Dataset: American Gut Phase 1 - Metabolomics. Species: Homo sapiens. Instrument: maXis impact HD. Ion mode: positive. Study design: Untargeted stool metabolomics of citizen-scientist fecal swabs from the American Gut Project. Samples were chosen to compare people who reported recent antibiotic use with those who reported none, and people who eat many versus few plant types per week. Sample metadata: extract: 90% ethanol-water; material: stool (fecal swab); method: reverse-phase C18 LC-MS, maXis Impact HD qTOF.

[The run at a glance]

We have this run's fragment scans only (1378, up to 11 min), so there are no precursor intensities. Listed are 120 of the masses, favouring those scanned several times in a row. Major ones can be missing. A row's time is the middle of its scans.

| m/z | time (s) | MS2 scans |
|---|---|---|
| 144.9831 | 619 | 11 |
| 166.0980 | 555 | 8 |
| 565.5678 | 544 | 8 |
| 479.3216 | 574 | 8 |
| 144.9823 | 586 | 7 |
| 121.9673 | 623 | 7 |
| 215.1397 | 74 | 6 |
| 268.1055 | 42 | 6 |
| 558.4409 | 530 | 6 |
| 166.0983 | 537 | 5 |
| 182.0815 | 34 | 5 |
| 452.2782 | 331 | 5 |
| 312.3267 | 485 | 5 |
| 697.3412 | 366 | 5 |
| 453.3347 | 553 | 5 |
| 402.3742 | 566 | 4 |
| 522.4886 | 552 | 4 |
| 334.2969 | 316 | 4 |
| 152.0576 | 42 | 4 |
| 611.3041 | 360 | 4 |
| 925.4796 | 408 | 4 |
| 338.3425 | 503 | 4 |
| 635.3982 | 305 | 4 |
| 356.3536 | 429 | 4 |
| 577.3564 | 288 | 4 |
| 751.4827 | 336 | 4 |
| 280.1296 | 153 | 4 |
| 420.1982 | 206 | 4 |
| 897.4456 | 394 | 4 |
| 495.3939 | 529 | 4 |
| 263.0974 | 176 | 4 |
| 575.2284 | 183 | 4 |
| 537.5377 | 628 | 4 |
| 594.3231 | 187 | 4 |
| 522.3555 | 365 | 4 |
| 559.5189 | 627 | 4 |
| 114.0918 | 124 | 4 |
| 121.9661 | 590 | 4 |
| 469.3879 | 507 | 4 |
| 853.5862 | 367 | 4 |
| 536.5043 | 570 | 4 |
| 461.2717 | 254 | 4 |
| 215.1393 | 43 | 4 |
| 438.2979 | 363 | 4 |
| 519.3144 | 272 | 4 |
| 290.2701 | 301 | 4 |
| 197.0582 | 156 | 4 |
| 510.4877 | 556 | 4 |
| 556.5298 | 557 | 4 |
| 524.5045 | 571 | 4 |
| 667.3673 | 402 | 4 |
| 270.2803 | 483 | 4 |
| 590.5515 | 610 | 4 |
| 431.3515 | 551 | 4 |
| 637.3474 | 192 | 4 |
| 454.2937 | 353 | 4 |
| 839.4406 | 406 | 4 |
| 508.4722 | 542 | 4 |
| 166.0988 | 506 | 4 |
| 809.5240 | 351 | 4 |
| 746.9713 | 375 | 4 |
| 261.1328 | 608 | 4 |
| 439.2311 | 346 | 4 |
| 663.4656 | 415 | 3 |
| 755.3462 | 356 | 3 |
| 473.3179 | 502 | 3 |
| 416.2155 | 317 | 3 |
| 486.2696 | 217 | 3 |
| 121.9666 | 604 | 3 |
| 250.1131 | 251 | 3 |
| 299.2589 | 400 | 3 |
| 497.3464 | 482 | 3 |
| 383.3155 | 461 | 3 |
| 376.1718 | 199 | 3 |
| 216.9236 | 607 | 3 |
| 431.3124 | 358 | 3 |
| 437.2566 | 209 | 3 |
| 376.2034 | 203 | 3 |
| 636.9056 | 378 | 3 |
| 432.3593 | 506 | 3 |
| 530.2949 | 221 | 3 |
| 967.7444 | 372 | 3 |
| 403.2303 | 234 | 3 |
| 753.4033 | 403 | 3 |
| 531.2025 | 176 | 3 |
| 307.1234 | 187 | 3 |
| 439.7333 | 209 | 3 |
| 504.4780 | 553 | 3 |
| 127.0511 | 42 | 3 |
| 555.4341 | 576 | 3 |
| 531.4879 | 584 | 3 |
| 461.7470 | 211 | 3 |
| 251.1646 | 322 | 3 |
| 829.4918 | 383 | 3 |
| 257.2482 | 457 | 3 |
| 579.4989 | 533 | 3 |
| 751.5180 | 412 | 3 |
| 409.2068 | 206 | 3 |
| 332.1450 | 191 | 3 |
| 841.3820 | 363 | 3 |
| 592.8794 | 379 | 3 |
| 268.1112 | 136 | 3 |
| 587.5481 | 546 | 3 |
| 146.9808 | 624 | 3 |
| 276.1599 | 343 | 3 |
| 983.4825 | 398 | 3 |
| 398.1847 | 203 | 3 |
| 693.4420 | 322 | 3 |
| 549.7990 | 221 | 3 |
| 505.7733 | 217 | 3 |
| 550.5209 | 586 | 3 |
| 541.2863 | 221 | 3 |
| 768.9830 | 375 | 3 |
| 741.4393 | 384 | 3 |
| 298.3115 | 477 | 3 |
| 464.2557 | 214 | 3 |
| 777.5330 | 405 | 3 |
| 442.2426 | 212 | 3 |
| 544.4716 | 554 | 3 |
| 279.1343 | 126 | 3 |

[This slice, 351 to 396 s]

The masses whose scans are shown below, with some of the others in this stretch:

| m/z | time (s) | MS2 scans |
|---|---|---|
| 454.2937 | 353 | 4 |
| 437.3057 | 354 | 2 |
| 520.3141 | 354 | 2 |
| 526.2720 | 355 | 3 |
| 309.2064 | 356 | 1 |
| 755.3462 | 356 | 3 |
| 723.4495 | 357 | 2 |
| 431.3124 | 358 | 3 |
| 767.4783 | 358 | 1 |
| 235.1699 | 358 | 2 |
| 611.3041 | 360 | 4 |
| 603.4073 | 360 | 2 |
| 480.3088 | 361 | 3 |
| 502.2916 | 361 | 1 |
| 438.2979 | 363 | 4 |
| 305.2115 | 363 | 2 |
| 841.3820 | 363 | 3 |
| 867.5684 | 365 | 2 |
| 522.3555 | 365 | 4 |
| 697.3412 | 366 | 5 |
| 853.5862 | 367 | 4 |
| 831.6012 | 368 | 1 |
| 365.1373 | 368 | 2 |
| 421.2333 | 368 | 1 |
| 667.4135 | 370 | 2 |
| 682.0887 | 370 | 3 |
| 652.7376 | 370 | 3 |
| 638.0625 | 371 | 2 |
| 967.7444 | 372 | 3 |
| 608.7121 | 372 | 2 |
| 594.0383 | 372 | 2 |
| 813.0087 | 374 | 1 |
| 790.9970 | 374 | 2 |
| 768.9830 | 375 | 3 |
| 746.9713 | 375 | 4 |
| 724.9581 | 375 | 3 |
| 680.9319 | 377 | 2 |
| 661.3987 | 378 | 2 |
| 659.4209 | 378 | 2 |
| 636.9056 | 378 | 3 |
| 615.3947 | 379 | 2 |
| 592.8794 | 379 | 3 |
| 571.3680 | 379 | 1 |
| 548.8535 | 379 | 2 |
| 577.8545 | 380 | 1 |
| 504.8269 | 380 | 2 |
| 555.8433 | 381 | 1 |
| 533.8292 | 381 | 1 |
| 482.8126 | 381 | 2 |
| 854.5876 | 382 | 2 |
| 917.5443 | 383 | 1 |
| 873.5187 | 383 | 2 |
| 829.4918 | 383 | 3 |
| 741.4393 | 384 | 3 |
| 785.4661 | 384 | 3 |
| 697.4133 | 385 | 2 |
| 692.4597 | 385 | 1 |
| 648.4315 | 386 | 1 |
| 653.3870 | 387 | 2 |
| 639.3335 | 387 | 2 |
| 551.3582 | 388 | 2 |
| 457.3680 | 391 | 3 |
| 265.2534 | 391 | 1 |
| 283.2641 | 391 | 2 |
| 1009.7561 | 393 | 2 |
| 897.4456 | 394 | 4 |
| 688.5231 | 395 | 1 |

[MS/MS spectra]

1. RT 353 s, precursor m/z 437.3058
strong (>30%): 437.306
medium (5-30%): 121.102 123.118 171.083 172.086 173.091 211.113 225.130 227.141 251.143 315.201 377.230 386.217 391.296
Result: Fragments with one fitting formula: 173.091 C7H13N2O3+. No formula scored well. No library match.

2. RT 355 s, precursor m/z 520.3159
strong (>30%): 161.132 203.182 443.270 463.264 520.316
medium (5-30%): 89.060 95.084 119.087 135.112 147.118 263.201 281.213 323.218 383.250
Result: Fragments with one fitting formula: 161.132 C12H17+, 135.112 C5H15N2O2+, 89.060 C4H9O2+. Often a marker: 89.060 (polyethylene glycol unit); isomers are possible. No formula scored well. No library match.

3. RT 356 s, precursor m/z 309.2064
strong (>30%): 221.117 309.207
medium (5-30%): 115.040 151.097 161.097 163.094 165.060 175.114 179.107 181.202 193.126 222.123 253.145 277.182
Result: Best ion formula, uncertain: C18H29O4+.

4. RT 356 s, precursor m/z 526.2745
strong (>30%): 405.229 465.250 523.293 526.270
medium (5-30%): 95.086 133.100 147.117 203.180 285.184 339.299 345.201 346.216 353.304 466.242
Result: Fragments with one fitting formula: 147.117 C11H15+. No formula scored well. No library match.

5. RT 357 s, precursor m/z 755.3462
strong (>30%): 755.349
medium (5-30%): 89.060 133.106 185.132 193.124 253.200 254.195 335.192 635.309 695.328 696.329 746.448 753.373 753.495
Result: Fragments with one fitting formula: 89.060 C4H9O2+. Often a marker: 89.060 (polyethylene glycol unit); isomers are possible. No formula scored well. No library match.

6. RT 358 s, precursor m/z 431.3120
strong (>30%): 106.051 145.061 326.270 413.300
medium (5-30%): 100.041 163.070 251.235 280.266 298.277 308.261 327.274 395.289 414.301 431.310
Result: Ion C22H43N2O6+, likely [M+H]+ of C22H42N2O6; structure open. Likely class: Carboxylic acids and derivatives.
Possible structures for C22H42N2O6 [M+H]+ (probability):
- N-3-hydroxy-13-methyl-hexadecanoyl glycyl-serine, CC(C)CCCCCCCCCCCC(O)CC(=O)NCC(=O)NC(CO)C(=O)O (0.46)
- CCCCCCCCCCCCCCC(O)CC(=O)NCC(=O)NC(CO)C(=O)O (in silico) (0.04)
- not listed (0.50)
Peak formulas, by exact mass:
- 106.051 = C3H8NO3+
- 145.061 = C5H9N2O3+
- 163.070 = C5H11N2O4+
- 326.270 = C19H36NO3+ loss of C3H7NO3
- 395.289 = C22H39N2O4+ loss of 2 H2O
- 413.300 = C22H41N2O5+ loss of H2O
- 431.310 = C22H43N2O6+ precursor

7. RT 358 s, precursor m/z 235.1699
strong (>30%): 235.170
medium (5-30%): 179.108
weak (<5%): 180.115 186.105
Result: Ion formula C15H23O2+; adduct and structure open. A better scan would help confirm this.

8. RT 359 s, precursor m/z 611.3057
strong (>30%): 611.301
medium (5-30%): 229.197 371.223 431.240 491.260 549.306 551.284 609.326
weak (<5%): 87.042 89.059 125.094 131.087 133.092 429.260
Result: Best ion formula, uncertain: C29H48NaO12+. A better scan would help confirm this.

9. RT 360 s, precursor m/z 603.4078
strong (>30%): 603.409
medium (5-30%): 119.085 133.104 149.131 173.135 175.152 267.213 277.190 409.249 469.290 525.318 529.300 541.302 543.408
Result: Best ion formula, uncertain: C36H59O5S+.

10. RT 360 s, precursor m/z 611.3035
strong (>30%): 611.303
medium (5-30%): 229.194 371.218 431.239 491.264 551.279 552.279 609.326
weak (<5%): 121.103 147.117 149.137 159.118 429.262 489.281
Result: Best ion formula, uncertain: C29H48NaO12+. A better scan would help confirm this.
Peak formulas, by exact mass:
- 147.117 = C11H15+
- 229.194 = C17H25+
- 371.218 = C21H32NaO4+
- 431.239 = C23H36NaO6+ loss of C6H12O6
- 551.279 = C27H44NaO10+ loss of C2H4O2
- 611.303 = C29H48NaO12+ precursor

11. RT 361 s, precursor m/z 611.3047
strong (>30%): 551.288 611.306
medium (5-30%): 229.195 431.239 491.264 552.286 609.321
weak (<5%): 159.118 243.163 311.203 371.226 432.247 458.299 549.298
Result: Best ion formula, uncertain: C29H48NaO12+. A better scan would help confirm this.

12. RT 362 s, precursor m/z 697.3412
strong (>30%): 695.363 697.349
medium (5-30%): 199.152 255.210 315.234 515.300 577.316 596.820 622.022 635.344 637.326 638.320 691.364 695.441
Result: No formula scored well. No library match.

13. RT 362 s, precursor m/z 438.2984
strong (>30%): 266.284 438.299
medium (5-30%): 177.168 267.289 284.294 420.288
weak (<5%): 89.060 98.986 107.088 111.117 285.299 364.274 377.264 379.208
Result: Tentatively the lipid LPE O-16:1 (C21H44NO6P, [M+H]+).
Peak formulas, by exact mass:
- 111.117 = C8H15+
- 266.284 = C18H36N+ loss of C3H9O6P
- 284.294 = C18H38NO+ loss of C3H7O5P
- 420.288 = C21H43NO5P+ loss of H2O
- 438.299 = C21H45NO6P+ precursor

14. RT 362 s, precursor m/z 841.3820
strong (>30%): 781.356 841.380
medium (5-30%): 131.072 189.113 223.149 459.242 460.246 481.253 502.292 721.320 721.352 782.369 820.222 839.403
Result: Best ion formula, uncertain: C39H62NaO18+. Another ion of the same compound would help confirm this.
Peak formulas, by exact mass:
- 189.113 = C9H17O4+
- 223.149 = C17H19+
- 459.242 = C19H39O12+
- 460.246 = C26H36O7+•
- 481.253 = C27H38NaO6+
- 502.292 = C29H42O7+•
- 781.356 = C37H58NaO16+ loss of C2H4O2
- 841.380 = C39H62NaO18+ precursor

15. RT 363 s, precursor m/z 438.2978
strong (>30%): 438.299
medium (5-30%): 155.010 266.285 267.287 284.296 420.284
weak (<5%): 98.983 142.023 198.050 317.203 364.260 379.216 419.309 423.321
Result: Ion formula C21H45NO6P+; adduct and structure open. A better scan would help confirm this.

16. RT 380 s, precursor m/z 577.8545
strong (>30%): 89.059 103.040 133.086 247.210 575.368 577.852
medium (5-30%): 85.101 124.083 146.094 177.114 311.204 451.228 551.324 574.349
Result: Fragments with one fitting formula: 133.086 C6H13O3+, 89.059 C4H9O2+, 85.101 C6H13+. Often a marker: 133.086 (polyethylene glycol unit), 89.059 (polyethylene glycol unit); isomers are possible. No formula scored well. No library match.

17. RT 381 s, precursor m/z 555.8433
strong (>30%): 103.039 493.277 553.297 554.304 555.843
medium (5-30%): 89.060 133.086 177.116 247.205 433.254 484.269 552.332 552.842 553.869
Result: Fragments with one fitting formula: 103.039 C4H7O3+, 89.060 C4H9O2+. Often a marker: 89.060 (polyethylene glycol unit); isomers are possible. No formula scored well. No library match.

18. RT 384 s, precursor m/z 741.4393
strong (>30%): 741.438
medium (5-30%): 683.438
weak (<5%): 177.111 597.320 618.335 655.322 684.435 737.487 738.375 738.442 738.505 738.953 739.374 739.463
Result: Best ion formula, uncertain: C37H66NaO13+. Another ion of the same compound would help confirm this.

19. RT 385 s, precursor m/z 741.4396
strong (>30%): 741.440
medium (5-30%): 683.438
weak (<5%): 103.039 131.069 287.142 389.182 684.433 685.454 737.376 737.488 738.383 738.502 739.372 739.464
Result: Best ion formula, uncertain: C37H66NaO13+. Another ion of the same compound would help confirm this.

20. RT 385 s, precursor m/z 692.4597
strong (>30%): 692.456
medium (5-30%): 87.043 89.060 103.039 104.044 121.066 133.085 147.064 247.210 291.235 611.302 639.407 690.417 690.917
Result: Best ion formula, uncertain: C35H66NO12+.

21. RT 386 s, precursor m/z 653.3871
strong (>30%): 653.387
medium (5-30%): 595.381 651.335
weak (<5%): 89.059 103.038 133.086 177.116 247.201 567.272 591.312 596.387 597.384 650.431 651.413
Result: Ion formula C33H58NaO11+; adduct and structure open. Another ion of the same compound would help confirm this.

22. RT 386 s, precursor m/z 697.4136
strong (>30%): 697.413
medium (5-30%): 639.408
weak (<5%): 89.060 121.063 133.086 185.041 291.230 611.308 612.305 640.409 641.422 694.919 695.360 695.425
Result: Best ion formula, uncertain: C35H62NaO12+. Another ion of the same compound would help confirm this.
Peak formulas, by exact mass:
- 89.060 = C4H9O2+
- 121.063 = C6H10NaO+
- 133.086 = C6H13O3+
- 185.041 = C6H10NaO5+
- 697.413 = C35H62NaO12+ precursor

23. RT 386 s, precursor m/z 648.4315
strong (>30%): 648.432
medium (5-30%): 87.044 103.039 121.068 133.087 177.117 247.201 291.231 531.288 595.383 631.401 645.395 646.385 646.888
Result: Ion formula C33H62NO11+; adduct and structure open.

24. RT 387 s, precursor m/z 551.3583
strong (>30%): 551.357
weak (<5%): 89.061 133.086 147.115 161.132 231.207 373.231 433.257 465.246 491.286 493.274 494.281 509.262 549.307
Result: Best ion formula, uncertain: C31H51O8+.

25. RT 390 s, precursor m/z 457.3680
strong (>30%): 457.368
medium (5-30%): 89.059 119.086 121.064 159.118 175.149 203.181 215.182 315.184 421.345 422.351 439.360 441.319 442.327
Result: Ion formula C30H49O3+; adduct and structure open. A better scan would help confirm this.

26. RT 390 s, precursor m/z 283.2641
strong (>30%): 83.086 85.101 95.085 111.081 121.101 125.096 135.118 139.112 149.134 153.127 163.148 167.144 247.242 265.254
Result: Ion formula C18H35O2+; adduct and structure open.

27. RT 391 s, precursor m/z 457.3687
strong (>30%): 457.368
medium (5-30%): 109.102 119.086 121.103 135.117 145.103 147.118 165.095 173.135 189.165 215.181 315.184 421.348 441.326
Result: Ion formula C30H49O3+; adduct and structure open.

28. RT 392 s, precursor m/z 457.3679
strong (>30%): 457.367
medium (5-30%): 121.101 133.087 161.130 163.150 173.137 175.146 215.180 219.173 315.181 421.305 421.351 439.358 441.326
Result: Ion formula C30H49O3+; adduct and structure open.

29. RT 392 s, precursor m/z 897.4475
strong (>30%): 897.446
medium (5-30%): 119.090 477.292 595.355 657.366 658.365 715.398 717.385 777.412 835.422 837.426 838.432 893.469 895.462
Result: Best ion formula, uncertain: C43H70NaO18+. A better scan would help confirm this.

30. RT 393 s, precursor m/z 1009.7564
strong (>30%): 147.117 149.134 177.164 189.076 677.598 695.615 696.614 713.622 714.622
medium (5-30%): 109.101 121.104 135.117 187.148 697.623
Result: Fragments with one fitting formula: 147.117 C11H15+, 135.117 C10H15+, 109.101 C8H13+. No formula scored well. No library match.

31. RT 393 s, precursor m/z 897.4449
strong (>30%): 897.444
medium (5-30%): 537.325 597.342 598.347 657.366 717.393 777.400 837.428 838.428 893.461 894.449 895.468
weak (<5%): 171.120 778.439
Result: Best ion formula, uncertain: C43H70NaO18+. A better scan would help confirm this.

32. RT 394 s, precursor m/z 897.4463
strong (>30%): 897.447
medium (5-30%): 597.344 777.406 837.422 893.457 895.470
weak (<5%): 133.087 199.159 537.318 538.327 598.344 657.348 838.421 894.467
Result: Best ion formula, uncertain: C43H70NaO18+. A better scan would help confirm this.
Peak formulas, by exact mass:
- 537.318 = C31H46NaO6+
- 538.327 = C31H47NaO6+•
- 598.344 = C33H51NaO8+•
- 837.422 = C41H66NaO16+ loss of C2H4O2
- 897.447 = C43H70NaO18+ precursor

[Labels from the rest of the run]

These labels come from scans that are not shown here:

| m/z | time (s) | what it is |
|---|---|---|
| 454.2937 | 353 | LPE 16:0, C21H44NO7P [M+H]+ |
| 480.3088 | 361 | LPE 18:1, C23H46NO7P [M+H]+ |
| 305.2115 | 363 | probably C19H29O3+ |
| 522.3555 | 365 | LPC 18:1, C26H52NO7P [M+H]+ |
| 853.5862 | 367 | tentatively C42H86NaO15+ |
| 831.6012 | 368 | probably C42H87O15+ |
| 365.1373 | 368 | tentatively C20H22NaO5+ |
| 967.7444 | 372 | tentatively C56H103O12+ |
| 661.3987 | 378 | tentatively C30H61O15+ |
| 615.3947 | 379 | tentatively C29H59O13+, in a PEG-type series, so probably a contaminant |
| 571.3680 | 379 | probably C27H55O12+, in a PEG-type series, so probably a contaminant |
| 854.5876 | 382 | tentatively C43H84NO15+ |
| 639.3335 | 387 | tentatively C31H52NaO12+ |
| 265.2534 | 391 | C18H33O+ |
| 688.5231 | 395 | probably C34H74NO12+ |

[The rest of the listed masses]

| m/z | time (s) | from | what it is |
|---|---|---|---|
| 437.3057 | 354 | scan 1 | no label |
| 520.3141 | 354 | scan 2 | no label |
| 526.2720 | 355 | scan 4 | no label |
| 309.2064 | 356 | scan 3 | tentatively C18H29O4+ |
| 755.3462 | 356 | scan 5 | no label |
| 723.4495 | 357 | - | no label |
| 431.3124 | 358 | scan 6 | probably C22H42N2O6 [M+H]+ |
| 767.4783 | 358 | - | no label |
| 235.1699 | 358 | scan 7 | probably C15H23O2+ |
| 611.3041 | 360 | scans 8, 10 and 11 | tentatively C29H48NaO12+ |
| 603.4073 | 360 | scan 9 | tentatively C36H59O5S+ |
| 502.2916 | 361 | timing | probably [M+Na]+ of the molecule that gives 480.3088 (LPE 18:1) |
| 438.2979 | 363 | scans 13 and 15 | tentatively LPE O-16:1, C21H44NO6P [M+H]+ |
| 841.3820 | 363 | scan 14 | tentatively C39H62NaO18+ |
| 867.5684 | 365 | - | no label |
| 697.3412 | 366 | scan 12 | no label |
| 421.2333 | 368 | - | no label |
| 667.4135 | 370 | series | probably an ethoxylated polymer, one of a series with steps of C2H4O |
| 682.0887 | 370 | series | probably an ethoxylated polymer, one of a series with steps of C2H4O |
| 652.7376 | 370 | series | probably an ethoxylated polymer, one of a series with steps of C2H4O |
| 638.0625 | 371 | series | probably an ethoxylated polymer, one of a series with steps of C2H4O |
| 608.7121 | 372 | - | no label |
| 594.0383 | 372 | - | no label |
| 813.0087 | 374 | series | probably an ethoxylated polymer, one of a series with steps of C2H4O |
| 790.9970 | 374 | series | probably an ethoxylated polymer, one of a series with steps of C2H4O |
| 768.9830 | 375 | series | probably an ethoxylated polymer, one of a series with steps of C2H4O |
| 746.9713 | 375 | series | probably an ethoxylated polymer, one of a series with steps of C2H4O |
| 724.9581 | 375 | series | probably an ethoxylated polymer, one of a series with steps of C2H4O |
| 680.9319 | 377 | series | probably an ethoxylated polymer, one of a series with steps of C2H4O |
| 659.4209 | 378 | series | probably an ethoxylated polymer, one of a series with steps of C2H4O |
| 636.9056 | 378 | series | probably an ethoxylated polymer, one of a series with steps of C2H4O |
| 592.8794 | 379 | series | probably an ethoxylated polymer, one of a series with steps of C2H4O |
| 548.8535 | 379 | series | probably an ethoxylated polymer, one of a series with steps of C2H4O |
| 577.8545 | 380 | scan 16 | no label |
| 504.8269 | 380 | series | probably an ethoxylated polymer, one of a series with steps of C2H4O |
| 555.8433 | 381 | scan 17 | no label |
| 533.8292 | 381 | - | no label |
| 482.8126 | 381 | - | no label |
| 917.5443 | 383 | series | probably an ethoxylated polymer, one of a series with steps of C2H4O |
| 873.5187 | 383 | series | probably an ethoxylated polymer, one of a series with steps of C2H4O |
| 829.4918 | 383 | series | probably an ethoxylated polymer, one of a series with steps of C2H4O |
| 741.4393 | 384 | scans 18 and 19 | tentatively C37H66NaO13+, in a PEG-type series, so probably a contaminant |
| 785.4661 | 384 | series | probably an ethoxylated polymer, one of a series with steps of C2H4O |
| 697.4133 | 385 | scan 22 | tentatively C35H62NaO12+, in a PEG-type series, so probably a contaminant |
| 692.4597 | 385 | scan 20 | tentatively C35H66NO12+ |
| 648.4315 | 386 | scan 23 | probably C33H62NO11+ |
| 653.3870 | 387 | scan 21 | probably C33H58NaO11+, in a PEG-type series, so probably a contaminant |
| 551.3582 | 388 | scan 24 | tentatively C31H51O8+ |
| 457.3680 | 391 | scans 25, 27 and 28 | probably C30H49O3+ |
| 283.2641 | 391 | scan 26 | probably C18H35O2+ |
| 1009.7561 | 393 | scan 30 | no label |
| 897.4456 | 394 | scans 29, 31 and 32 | tentatively C43H70NaO18+ |

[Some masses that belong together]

- At 361 s, 2 masses probably come from one molecule, LPE 18:1 (C23H46NO7P): 480.3088 [M+H]+ and 502.2916 [M+Na]+.